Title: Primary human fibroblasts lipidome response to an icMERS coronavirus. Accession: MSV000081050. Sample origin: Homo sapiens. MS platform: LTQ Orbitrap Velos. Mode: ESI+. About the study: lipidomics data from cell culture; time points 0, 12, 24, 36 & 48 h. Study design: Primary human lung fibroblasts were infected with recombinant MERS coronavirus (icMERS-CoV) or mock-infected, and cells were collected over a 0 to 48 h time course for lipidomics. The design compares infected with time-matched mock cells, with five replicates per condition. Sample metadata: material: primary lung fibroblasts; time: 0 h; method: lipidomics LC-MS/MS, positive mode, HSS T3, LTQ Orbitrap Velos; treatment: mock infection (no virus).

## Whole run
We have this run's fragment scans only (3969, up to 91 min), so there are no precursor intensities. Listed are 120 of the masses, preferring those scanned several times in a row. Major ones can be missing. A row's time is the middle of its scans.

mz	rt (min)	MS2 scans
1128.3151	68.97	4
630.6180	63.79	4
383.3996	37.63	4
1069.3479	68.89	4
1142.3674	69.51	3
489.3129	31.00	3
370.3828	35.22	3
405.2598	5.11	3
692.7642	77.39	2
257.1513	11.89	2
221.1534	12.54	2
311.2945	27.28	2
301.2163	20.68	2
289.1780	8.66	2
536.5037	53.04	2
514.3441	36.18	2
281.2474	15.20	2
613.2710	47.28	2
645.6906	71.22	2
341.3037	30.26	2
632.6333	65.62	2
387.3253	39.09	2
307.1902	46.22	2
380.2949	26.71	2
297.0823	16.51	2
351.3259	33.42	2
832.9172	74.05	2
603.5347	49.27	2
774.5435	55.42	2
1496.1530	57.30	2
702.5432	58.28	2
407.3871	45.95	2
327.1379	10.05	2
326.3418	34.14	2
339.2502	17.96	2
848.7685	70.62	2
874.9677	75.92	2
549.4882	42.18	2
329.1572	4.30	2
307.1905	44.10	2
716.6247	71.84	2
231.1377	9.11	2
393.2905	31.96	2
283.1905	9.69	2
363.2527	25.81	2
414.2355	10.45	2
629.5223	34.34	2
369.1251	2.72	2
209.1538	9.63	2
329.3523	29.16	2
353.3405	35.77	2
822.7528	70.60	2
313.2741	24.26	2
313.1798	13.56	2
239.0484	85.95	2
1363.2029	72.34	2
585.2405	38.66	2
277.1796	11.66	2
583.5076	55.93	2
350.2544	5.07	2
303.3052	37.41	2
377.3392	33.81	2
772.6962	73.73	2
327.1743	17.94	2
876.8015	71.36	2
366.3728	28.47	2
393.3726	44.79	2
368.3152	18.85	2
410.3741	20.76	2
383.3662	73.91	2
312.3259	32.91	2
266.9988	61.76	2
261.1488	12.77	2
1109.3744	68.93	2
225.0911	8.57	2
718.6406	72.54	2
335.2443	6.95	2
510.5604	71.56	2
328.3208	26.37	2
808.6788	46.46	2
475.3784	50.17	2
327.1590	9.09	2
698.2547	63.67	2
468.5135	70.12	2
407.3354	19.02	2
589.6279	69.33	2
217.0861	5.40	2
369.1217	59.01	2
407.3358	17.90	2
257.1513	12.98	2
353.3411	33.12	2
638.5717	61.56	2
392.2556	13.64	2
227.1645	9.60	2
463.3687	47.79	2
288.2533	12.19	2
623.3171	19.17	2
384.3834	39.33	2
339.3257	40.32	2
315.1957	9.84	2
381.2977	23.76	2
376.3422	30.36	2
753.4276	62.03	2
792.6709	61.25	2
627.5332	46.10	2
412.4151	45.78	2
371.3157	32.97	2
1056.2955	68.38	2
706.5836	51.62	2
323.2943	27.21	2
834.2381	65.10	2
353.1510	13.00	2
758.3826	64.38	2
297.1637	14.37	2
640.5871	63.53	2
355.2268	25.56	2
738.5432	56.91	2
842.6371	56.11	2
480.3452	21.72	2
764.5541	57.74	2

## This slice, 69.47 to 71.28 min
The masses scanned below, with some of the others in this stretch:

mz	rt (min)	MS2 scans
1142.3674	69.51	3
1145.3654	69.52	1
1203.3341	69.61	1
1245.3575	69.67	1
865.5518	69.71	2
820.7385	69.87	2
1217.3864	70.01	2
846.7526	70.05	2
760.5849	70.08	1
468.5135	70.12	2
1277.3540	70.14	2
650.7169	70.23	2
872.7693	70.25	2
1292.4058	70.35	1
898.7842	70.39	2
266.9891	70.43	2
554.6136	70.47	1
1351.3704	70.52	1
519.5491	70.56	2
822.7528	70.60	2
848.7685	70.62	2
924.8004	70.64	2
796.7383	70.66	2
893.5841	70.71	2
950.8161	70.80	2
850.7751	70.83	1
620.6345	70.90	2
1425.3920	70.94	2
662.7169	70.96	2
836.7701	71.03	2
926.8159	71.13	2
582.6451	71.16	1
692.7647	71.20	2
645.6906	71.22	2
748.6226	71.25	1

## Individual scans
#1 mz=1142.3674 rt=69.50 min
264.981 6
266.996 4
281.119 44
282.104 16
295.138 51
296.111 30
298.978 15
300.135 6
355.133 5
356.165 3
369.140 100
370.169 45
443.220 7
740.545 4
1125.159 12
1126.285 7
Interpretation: Reads as siloxane background ion. A better scan would help confirm this.

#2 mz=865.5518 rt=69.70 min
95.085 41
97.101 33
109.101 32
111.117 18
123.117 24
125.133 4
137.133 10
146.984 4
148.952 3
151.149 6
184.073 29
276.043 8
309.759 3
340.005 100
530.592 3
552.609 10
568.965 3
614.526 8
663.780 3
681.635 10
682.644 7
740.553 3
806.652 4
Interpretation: Fragments with one fitting formula: 151.149 C11H19+, 137.133 C10H17+, 123.117 C9H15+, 111.117 C8H15+, 109.101 C8H13+, 97.101 C7H13+, 95.085 C7H11+. No formula scored well. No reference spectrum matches.

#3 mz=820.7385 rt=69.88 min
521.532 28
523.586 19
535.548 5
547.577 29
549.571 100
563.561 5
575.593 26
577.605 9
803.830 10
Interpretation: Composition C51H98NO6+; not identified further. A better scan would help confirm this.

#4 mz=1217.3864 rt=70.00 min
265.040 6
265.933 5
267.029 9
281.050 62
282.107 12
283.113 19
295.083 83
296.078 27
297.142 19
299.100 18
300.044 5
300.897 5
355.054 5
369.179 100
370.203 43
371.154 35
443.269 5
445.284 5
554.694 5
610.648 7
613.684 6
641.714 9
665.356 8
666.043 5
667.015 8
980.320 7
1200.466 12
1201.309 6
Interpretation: Reads as siloxane background ion. A better scan would help confirm this.

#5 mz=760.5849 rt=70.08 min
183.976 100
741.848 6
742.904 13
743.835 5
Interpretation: Tentative composition C42H83NO8P+. A better scan would help confirm this.

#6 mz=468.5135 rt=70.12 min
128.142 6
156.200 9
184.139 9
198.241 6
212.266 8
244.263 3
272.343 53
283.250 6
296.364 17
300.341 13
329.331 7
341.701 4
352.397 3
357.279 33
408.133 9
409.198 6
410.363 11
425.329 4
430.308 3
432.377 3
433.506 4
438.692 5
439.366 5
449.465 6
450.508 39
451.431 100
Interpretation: Composition C31H66NO+; not identified further. A better scan would help confirm this. Some main peaks are unassigned, so the spectrum may be mixed.

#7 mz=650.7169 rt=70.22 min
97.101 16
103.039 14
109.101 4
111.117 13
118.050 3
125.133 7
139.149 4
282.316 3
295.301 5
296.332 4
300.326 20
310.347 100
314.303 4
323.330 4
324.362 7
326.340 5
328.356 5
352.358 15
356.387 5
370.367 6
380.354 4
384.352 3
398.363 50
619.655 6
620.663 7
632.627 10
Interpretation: Reads as inorganic or metal-containing ion. A better scan would help confirm this.

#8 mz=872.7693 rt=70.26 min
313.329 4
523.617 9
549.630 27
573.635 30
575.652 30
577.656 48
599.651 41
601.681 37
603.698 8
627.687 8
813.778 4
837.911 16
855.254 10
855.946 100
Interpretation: Tentative composition C55H102NO6+.

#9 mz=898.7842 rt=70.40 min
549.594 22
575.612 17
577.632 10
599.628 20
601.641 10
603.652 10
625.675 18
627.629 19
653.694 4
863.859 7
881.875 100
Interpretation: Tentative composition C57H104NO6+. Some main peaks are unassigned, so the spectrum may be mixed.

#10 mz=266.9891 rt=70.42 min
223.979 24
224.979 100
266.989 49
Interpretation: Reads as inorganic or metal-containing ion.

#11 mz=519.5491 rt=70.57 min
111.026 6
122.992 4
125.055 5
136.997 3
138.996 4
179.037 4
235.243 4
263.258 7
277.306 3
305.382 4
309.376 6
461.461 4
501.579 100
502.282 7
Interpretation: Tentative composition C36H71O+. A better scan would help confirm this. Some main peaks are unassigned, so the spectrum may be mixed.

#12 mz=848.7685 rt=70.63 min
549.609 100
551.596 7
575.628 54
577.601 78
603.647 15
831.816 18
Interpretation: Composition C53H102NO6+; not identified further. A better scan would help confirm this.

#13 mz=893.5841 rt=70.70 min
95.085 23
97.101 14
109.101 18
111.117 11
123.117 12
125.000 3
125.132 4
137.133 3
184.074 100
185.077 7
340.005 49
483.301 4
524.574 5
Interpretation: Fragments with one fitting formula: 123.117 C9H15+, 111.117 C8H15+, 109.101 C8H13+, 97.101 C7H13+, 95.085 C7H11+. No formula scored well. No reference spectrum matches.

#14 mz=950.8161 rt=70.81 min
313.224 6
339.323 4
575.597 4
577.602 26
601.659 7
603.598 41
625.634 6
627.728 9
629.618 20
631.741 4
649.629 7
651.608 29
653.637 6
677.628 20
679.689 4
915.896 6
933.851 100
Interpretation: Tentative composition C61H108NO6+.

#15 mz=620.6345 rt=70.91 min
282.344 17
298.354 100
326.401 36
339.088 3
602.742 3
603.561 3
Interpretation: Composition C41H82NO2+; not identified further. A better scan would help confirm this. Some main peaks are unassigned, so the spectrum may be mixed.

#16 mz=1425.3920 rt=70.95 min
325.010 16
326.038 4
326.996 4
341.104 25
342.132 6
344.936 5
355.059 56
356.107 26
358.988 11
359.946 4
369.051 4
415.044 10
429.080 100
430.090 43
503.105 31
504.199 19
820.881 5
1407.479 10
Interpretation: Reads as siloxane background ion. A better scan would help confirm this.

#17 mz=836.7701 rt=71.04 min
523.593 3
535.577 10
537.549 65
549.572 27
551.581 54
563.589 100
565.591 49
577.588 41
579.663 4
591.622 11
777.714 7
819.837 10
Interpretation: Tentative composition C52H102NO6+.

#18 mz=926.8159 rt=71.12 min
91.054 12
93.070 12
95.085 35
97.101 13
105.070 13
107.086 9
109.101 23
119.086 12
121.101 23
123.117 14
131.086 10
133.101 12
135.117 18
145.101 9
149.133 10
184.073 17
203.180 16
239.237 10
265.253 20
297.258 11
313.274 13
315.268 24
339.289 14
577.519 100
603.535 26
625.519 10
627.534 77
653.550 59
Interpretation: [M+NH4]+ of TG 56:5, C59H104O6 (rule-based lipid annotation). Sum composition; the individual chains are not resolved.
Annotated peaks:
  91.054 C7H7+
  93.070 C7H9+
  95.085 C7H11+
  97.101 C7H13+
  105.070 C8H9+
  107.086 C8H11+
  109.101 C8H13+
  119.086 C9H11+
  121.101 C9H13+
  123.117 C9H15+
  131.086 C10H11+
  133.101 C10H13+
  135.117 C10H15+
  145.101 C11H13+
  149.133 C11H17+
  203.180 C15H23+
  239.237 C16H31O+
  265.253 C18H33O+
  297.258 C22H33+
  313.274 C19H37O3+
  315.268 C22H35O+
  339.289 C21H39O3+
  577.519 C37H69O4+
  603.535 C39H71O4+
  625.519 C41H69O4+
  627.534 C41H71O4+
  653.550 C43H73O4+

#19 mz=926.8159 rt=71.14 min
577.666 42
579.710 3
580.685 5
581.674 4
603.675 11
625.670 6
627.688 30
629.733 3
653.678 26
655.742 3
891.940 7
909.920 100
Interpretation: Tentative composition C59H108NO6+. A better scan would help confirm this.

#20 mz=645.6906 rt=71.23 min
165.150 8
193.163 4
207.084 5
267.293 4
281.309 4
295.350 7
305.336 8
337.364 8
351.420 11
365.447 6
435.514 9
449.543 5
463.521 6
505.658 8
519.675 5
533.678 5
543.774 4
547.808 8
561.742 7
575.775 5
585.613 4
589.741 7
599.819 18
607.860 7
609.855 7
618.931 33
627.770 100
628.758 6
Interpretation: Reads as inorganic or metal-containing ion.

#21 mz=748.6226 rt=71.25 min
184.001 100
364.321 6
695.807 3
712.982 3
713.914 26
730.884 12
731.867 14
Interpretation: Candidate ion formulas, none certain: C42H87NO7P+ 0.11. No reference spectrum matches.

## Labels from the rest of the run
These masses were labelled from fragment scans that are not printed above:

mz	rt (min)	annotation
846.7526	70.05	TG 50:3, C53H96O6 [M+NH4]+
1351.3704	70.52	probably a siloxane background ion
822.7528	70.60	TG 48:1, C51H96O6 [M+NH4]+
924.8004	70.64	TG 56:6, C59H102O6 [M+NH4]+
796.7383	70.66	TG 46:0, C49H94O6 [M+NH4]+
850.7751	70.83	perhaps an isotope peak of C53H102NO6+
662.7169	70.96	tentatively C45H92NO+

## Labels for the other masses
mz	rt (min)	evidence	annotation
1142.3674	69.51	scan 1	probably a siloxane background ion
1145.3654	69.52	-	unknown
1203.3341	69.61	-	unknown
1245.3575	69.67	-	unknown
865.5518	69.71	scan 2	unknown
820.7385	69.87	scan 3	probably C51H98NO6+
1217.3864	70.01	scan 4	probably a siloxane background ion
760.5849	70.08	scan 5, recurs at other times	tentatively C42H83NO8P+ (perhaps background, or a peak's tail)
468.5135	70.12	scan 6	probably C31H66NO+ (the spectrum may be mixed)
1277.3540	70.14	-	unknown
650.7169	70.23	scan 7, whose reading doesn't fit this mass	unknown
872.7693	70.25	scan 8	tentatively C55H102NO6+
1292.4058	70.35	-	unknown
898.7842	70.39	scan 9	tentatively C57H104NO6+ (the spectrum may be mixed)
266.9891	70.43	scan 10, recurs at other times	probably an inorganic or metal-containing ion (perhaps background, or a peak's tail)
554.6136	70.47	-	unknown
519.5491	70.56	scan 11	tentatively C36H71O+ (the spectrum may be mixed)
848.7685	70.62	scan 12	probably C53H102NO6+
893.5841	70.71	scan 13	unknown
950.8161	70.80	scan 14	tentatively C61H108NO6+
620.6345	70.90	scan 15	probably C41H82NO2+ (the spectrum may be mixed)
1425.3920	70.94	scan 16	probably a siloxane background ion
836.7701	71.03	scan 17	tentatively C52H102NO6+
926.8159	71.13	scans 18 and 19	TG 56:5, C59H104O6 [M+NH4]+
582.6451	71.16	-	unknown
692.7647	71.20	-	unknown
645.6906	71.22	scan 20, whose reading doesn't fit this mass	unknown
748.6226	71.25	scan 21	unknown